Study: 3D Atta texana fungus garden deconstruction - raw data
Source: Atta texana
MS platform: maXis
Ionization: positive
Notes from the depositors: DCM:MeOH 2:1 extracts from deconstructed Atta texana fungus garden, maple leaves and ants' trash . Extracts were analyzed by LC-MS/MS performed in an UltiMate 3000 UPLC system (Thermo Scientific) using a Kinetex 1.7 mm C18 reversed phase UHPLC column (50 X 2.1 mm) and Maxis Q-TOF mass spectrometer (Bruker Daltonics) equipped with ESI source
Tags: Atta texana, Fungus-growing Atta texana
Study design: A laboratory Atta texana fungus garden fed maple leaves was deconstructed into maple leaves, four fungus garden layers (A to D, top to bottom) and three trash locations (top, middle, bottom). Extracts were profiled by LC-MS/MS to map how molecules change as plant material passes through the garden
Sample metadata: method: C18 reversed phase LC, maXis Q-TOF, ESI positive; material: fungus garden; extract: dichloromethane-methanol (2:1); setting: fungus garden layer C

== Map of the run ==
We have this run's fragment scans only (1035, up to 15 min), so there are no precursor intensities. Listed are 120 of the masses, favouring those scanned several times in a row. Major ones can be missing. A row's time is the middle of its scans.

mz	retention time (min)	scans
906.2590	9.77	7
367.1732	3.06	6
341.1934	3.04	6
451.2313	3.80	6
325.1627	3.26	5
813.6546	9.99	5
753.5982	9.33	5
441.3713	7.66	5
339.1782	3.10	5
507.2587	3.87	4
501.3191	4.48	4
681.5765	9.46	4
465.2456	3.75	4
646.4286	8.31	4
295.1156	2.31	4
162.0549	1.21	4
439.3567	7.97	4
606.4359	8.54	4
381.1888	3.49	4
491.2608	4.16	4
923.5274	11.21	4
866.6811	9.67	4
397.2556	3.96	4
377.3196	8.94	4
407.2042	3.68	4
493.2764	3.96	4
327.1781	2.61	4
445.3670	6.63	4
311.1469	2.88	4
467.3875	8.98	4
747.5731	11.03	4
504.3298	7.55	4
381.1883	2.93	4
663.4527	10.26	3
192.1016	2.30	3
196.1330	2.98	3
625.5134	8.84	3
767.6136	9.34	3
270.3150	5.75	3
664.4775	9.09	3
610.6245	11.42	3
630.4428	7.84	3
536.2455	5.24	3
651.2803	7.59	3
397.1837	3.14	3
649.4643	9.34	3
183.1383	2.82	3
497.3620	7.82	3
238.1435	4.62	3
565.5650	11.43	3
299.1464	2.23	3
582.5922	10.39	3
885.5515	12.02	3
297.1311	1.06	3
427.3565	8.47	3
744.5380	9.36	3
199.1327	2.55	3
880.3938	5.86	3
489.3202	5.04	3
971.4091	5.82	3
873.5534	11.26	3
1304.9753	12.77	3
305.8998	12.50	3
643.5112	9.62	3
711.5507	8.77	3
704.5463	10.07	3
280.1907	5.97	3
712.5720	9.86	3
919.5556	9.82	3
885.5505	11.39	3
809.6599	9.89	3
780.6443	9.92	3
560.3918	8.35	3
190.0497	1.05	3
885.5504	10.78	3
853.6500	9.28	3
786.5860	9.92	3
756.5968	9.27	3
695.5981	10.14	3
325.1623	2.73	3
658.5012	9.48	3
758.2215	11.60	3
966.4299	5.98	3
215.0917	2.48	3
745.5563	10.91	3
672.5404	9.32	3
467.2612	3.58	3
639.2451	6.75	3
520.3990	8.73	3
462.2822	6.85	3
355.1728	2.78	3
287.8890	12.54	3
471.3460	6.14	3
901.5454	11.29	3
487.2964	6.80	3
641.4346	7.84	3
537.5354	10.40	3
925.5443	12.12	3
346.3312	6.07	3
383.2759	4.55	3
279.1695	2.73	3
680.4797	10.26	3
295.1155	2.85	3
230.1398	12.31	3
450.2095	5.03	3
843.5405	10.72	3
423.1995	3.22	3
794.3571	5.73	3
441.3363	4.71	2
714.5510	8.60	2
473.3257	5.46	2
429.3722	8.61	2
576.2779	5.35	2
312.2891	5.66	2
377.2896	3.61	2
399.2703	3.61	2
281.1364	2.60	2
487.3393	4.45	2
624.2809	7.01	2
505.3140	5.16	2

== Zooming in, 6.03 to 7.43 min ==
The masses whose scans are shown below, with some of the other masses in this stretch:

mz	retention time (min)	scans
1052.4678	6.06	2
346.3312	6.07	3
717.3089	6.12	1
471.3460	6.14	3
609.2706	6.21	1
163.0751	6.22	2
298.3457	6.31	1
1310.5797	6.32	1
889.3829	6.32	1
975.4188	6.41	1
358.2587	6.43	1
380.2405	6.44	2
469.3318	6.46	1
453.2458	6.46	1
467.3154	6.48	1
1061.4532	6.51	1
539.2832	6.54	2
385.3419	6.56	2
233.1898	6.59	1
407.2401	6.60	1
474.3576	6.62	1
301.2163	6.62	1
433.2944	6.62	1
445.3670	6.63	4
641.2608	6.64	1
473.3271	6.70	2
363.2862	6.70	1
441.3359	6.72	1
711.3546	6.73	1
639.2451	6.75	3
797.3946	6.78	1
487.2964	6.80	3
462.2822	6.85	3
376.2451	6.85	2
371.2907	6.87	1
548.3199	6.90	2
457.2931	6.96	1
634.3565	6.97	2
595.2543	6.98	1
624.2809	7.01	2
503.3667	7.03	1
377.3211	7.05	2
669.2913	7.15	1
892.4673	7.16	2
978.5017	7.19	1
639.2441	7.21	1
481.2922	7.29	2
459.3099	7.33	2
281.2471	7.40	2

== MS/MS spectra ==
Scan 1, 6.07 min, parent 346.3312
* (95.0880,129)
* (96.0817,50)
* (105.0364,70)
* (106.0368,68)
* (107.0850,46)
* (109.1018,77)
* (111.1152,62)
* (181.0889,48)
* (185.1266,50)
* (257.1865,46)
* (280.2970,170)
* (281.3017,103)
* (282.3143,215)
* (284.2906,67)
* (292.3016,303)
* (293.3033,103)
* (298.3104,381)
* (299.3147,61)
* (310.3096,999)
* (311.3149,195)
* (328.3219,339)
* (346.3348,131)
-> Ion C20H44NO3+, likely [M+H]+ of C20H43NO3; structure open. (p = 0.97).
Peak assignments:
  346.3348: C20H44NO3+ precursor
  328.3219: C20H42NO2+ (loss of H2O)
  310.3096: C20H40NO+ (loss of 2 H2O)
  298.3104: C19H40NO+ (loss of CH4O2)
  282.3143: C19H40N+ (loss of CH2O2 + H2O)
  109.1018: C8H13+
  107.0850: C8H11+
  96.0817: C6H10N+

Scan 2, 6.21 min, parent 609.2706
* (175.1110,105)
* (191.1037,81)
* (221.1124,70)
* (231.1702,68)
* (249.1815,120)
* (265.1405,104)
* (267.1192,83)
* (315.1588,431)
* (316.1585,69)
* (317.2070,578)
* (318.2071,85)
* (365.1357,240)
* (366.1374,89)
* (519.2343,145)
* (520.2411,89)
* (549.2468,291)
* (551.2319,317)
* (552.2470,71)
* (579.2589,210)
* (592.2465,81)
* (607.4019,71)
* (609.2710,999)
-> Losses from the precursor: NH3 to 592.2465, CH2O to 579.2589. No formula scored well. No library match.

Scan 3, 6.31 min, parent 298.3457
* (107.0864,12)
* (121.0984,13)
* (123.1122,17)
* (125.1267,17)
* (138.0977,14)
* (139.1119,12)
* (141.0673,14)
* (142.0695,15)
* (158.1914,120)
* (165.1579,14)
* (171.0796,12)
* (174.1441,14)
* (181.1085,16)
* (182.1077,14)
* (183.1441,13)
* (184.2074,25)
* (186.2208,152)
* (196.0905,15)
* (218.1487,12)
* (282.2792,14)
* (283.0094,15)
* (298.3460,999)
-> Tentative composition C20H44N+.

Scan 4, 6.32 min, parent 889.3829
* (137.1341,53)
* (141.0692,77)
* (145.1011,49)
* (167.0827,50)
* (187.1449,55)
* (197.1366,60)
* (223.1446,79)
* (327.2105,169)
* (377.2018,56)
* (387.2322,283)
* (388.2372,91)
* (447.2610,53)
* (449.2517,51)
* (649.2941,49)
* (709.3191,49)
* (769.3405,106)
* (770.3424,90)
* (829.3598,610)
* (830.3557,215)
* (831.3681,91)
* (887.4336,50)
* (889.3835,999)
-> Tentative composition C44H58N4NaO14+. (p = 0.58).
Peak assignments:
  889.3835: C44H58N4NaO14+ precursor
  831.3681: C43H56N2NaO13+ (loss of CH2N2O)
  830.3557: C43H55N2NaO13+•
  829.3598: C42H54N4NaO12+ (loss of C2H4O2)
  770.3424: C37H53N3NaO13+
  327.2105: C25H27+
  197.1366: C7H18N4NaO+
  145.1011: C11H13+
  141.0692: C11H9+

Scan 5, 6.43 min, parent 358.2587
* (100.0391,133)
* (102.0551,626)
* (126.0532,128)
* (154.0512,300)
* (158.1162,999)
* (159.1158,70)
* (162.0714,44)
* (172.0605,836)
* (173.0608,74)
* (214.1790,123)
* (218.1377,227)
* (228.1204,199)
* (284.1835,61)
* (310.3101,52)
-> Tentative composition C19H36NO5+. A better scan would help confirm this. (p = 0.90).
Peak assignments:
  218.1377: C10H20NO4+
  214.1790: C12H24NO2+
  172.0605: C7H10NO4+
  159.1158: C12H15+
  102.0551: C4H8NO2+
  100.0391: C4H6NO2+

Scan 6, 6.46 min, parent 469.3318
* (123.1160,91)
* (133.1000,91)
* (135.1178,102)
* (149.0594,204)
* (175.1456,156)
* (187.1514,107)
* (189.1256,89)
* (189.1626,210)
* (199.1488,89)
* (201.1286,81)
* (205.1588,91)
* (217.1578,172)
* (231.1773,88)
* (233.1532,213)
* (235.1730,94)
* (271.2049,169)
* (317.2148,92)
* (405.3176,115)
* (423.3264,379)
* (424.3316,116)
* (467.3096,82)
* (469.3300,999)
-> Composition C30H45O4+; not identified further.

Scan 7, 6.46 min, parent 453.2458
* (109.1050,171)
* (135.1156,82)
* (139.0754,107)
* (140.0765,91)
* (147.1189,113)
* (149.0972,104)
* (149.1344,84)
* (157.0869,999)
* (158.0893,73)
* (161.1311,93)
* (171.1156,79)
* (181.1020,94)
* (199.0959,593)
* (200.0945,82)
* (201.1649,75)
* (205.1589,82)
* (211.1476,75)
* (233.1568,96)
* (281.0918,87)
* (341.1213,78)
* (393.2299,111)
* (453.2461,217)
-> Tentative composition C22H38NaO8+. A better scan would help confirm this.

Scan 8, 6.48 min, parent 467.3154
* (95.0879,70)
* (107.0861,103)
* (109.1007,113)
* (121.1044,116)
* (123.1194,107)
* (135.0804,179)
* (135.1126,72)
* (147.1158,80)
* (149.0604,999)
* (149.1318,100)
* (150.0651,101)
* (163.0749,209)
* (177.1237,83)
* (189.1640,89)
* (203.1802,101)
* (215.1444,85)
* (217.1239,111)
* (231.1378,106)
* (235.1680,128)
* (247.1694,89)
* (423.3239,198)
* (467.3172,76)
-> Composition C30H43O4+; not identified further. (p = 0.99).
Peak assignments:
  467.3172: C30H43O4+ precursor
  423.3239: C29H43O2+ (loss of CO2)
  247.1694: C16H23O2+
  235.1680: C15H23O2+
  231.1378: C15H19O2+
  203.1802: C15H23+
  189.1640: C14H21+
  163.0749: C10H11O2+
  149.1318: C11H17+
  149.0604: C9H9O2+
  147.1158: C11H15+
  135.0804: C9H11O+
  109.1007: C8H13+
  107.0861: C8H11+

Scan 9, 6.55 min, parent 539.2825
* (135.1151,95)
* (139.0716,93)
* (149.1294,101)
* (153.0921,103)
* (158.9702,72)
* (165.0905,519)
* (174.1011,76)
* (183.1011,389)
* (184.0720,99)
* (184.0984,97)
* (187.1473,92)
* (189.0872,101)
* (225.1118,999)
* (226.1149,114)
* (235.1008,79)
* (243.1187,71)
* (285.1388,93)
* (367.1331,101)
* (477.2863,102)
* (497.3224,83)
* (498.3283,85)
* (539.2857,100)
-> Ion C26H44NaO10+, likely [M+Na]+ of C26H44O10; structure open. A better scan would help confirm this. (p = 0.90).
Peak assignments:
  539.2857: C26H44NaO10+ precursor
  225.1118: C12H17O4+
  187.1473: C14H19+
  183.1011: C10H15O3+
  165.0905: C10H13O2+

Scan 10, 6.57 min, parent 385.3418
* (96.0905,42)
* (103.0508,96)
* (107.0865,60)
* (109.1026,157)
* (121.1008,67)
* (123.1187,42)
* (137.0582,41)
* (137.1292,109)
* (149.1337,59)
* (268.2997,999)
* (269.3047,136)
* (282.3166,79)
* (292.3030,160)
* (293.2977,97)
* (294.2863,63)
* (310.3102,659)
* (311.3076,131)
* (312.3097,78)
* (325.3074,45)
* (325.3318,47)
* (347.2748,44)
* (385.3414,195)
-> Tentative composition C22H45N2O3+. A better scan would help confirm this. (p = 0.79).
Peak assignments:
  385.3414: C22H45N2O3+ precursor
  310.3102: C20H40NO+ (loss of C2H5NO2)
  282.3166: C19H40N+
  268.2997: C18H38N+
  121.1008: C9H13+
  103.0508: C3H7N2O2+

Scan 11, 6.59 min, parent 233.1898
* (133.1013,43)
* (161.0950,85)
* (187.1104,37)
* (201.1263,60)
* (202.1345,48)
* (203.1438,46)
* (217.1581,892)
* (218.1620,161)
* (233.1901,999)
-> Ion C16H25O+, likely [M+H]+ of C16H24O; structure open. A better scan would help confirm this. (p = 0.80).
Peak assignments:
  233.1901: C16H25O+ precursor
  217.1581: C15H21O+ (loss of CH4)
  203.1438: C14H19O+ (loss of C2H6)
  161.0950: C11H13O+ (loss of C5H12)
  133.1013: C10H13+

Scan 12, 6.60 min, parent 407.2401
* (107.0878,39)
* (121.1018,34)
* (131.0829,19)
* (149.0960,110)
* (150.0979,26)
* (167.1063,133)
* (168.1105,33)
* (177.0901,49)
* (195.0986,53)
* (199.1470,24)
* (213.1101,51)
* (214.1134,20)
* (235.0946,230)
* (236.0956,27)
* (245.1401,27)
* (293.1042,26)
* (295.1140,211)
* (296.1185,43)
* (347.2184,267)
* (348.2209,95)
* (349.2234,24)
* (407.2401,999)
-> Ion C21H36NaO6+, likely [M+Na]+ of C21H36O6; structure open. (p = 0.95).
Peak assignments:
  407.2401: C21H36NaO6+ precursor
  347.2184: C19H32NaO4+ (loss of C2H4O2)
  295.1140: C13H20NaO6+
  235.0946: C11H16NaO4+
  213.1101: C9H18NaO4+
  199.1470: C15H19+
  195.0986: C9H16NaO3+
  177.0901: C11H13O2+
  167.1063: C10H15O2+
  149.0960: C10H13O+
  121.1018: C9H13+

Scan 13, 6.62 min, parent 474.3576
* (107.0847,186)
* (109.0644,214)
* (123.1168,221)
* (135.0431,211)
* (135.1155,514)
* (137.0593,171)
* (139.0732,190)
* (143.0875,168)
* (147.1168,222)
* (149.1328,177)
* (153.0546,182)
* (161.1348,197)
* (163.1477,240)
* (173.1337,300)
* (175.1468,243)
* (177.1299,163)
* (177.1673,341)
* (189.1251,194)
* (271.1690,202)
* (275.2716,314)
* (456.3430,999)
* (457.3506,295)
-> Tentative composition C29H48NO4+. A better scan would help confirm this.

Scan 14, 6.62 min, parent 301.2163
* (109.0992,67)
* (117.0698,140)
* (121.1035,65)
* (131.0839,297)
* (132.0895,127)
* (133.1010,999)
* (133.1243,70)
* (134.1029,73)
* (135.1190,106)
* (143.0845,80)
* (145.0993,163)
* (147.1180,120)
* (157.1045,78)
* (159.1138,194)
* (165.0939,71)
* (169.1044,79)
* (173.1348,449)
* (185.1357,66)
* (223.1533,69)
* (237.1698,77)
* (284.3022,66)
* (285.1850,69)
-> Composition C20H29O2+; not identified further. Some main peaks are unassigned, so the spectrum may be mixed.

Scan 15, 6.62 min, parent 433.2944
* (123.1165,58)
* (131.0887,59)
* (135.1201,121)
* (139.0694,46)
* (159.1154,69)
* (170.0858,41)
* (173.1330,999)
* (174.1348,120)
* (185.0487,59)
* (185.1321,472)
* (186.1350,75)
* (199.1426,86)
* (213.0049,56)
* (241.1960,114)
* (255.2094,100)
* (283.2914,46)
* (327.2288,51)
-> Composition C26H41O5+; not identified further. (p = 0.91).
Chance of each structure:
  CCC(C)(C)C(=O)OC1CC(C)C=C2C=CC(C)C(CCC3CC(O)C(C)C(=O)O3)C21 as [M+H]+ (0.10)
  Simvastatin 4'-Methyl Ether, CCC(C)(C)C(=O)OC1CC(C)C=C2C=CC(C)C(CCC3CC(OC)CC(=O)O3)C21 as [M+H]+ (0.06)
  CCC(C)(C)C(=O)OC1CC(C)C(C)=C2C=CC(C)C(CCC3CC(O)CC(=O)O3)C21 as [M+H]+ (0.06)
  CCC(C)(C)C(=O)OC1CC(C)C=C2C=CC(C)C(CCC(O)CC(O)CC(=O)OC)C21 as [M+H-H2O]+ (0.05)
  CC(C)c1ccc2c(c1)CCC1C(C)(C(=O)OCCOCCOCCO)CCCC21C as [M+H]+ (0.05)
  other (0.68)
Peak assignments:
  255.2094: C19H27+
  241.1960: C18H25+
  185.1321: C14H17+
  173.1330: C13H17+
  123.1165: C9H15+

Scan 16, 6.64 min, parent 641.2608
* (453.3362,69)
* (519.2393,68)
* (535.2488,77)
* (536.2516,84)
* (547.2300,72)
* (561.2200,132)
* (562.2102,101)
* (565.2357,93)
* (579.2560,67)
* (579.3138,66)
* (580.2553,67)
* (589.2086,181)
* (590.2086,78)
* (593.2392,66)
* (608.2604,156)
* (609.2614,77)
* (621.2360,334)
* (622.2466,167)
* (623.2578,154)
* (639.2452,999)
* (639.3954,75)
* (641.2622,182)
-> Tentative composition C35H37N4O8+.

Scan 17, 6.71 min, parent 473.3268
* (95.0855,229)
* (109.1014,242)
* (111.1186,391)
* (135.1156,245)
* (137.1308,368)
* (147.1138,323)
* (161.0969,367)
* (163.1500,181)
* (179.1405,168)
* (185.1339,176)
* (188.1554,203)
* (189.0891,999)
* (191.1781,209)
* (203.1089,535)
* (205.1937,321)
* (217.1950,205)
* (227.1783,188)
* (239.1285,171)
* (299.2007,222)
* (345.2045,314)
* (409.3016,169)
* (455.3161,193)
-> Tentative composition C29H45O5+.

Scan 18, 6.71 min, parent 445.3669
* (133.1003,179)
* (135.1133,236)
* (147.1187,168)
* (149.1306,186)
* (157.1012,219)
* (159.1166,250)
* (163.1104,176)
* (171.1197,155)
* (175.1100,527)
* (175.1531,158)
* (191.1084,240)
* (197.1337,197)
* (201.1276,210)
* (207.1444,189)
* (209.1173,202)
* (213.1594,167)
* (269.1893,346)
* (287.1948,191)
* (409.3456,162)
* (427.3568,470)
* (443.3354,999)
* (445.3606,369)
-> Tentative composition C29H49O3+.

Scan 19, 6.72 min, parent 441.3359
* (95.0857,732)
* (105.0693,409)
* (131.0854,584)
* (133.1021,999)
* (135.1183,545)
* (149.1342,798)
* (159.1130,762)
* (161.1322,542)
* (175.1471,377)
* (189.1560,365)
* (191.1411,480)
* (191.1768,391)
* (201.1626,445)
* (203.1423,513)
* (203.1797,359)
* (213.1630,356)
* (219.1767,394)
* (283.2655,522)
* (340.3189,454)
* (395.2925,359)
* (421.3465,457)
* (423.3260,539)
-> Composition C29H45O3+; not identified further.

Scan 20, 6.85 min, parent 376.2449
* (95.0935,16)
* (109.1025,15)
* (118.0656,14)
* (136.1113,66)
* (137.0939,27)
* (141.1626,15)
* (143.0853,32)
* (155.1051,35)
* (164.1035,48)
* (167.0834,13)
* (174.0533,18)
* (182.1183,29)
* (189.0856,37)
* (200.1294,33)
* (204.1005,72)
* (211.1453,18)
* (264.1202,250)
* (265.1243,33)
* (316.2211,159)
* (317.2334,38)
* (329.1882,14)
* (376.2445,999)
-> Composition C20H35NNaO4+; not identified further. This ion alone may not settle the call. (p = 0.92).
Peak assignments:
  376.2445: C20H35NNaO4+ precursor
  264.1202: C12H19NNaO4+
  182.1183: C10H16NO2+
  174.0533: C8H9NNaO2+
  164.1035: C8H15NNaO+
  143.0853: C11H11+
  137.0939: C7H14NaO+
  136.1113: C9H14N+
  118.0656: C8H8N+

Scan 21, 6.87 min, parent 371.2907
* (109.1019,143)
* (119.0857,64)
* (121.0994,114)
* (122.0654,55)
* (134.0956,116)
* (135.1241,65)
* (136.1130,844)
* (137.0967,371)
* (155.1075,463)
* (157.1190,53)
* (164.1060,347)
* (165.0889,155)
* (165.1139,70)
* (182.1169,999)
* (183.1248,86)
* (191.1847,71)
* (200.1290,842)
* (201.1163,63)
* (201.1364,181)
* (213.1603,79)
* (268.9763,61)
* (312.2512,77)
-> Ion C20H39N2O4+, likely [M+NH4]+ of C20H35NO4; structure open. (p = 0.94). Class: Fatty Acyls.
Peak assignments:
  213.1603: C11H21N2O2+
  200.1290: C10H18NO3+
  182.1169: C10H16NO2+
  164.1060: C10H14NO+
  155.1075: C9H15O2+
  137.0967: C9H13O+
  134.0956: C9H12N+
  119.0857: C9H11+
  109.1019: C8H13+

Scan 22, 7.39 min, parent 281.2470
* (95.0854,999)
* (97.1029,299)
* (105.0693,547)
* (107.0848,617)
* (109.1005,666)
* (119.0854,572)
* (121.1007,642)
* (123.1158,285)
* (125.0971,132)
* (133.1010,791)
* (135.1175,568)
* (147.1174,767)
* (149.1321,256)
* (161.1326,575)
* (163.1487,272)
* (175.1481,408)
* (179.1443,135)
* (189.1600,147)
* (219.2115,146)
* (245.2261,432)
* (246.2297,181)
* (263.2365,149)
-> Composition C18H33O2+; not identified further. (p = 1.00). Class: Fatty Acyls.
Peak assignments:
  263.2365: C18H31O+ (loss of H2O)
  245.2261: C18H29+ (loss of 2 H2O)
  219.2115: C16H27+ (loss of C2H6O2)
  163.1487: C12H19+
  149.1321: C11H17+
  147.1174: C11H15+
  135.1175: C10H15+
  133.1010: C10H13+
  123.1158: C9H15+
  121.1007: C9H13+
  119.0854: C9H11+
  109.1005: C8H13+
  107.0848: C8H11+
  105.0693: C8H9+
  95.0854: C7H11+

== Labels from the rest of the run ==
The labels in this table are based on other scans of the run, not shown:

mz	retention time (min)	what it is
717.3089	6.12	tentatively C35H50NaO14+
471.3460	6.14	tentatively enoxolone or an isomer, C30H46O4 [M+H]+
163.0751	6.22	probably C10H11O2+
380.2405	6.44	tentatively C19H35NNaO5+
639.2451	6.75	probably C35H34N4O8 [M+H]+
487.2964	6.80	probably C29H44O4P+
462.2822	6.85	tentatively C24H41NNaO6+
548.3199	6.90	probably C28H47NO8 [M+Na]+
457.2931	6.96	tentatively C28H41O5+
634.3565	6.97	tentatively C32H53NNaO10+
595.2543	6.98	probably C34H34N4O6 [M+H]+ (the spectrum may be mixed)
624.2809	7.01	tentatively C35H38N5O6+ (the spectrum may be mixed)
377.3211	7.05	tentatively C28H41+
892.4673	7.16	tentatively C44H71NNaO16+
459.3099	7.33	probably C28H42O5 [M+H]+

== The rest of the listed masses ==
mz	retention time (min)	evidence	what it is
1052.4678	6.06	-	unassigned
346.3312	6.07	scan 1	probably C20H43NO3 [M+H]+
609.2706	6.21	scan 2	unassigned
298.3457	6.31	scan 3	tentatively C20H44N+
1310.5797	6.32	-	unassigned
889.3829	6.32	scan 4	tentatively C44H58N4NaO14+
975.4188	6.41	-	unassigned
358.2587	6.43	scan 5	tentatively C19H36NO5+
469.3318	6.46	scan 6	probably C30H45O4+
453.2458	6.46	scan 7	tentatively C22H38NaO8+
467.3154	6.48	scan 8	C30H43O4+
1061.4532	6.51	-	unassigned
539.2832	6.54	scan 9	probably C26H44O10 [M+Na]+
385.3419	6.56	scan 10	tentatively C22H45N2O3+
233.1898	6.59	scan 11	probably C16H24O [M+H]+
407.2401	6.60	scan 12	probably C21H36O6 [M+Na]+
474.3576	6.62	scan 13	tentatively C29H48NO4+
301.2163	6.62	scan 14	probably C20H29O2+ (the spectrum may be mixed)
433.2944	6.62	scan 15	C26H41O5+
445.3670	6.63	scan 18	tentatively C29H49O3+
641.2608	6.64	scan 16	tentatively C35H37N4O8+
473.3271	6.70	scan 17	tentatively C29H45O5+
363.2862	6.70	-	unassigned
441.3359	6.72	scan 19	probably C29H45O3+
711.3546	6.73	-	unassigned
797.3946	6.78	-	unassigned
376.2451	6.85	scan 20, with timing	probably [M+Na]+ of the molecule that gives 371.2907 (C20H35NO4)
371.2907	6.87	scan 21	probably C20H35NO4 [M+NH4]+
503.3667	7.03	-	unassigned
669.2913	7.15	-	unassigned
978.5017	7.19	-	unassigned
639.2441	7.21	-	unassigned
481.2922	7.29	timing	probably [M+Na]+ of the molecule that gives 459.3099 (C28H42O5)
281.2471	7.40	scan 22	C18H33O2+

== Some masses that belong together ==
- At 6.87 min, 2 masses probably come from one molecule, C20H35NO4: 371.2907 [M+NH4]+ and 376.2451 [M+Na]+.
- At 7.33 min, 2 masses probably come from one molecule, C28H42O5: 459.3099 [M+H]+ and 481.2922 [M+Na]+.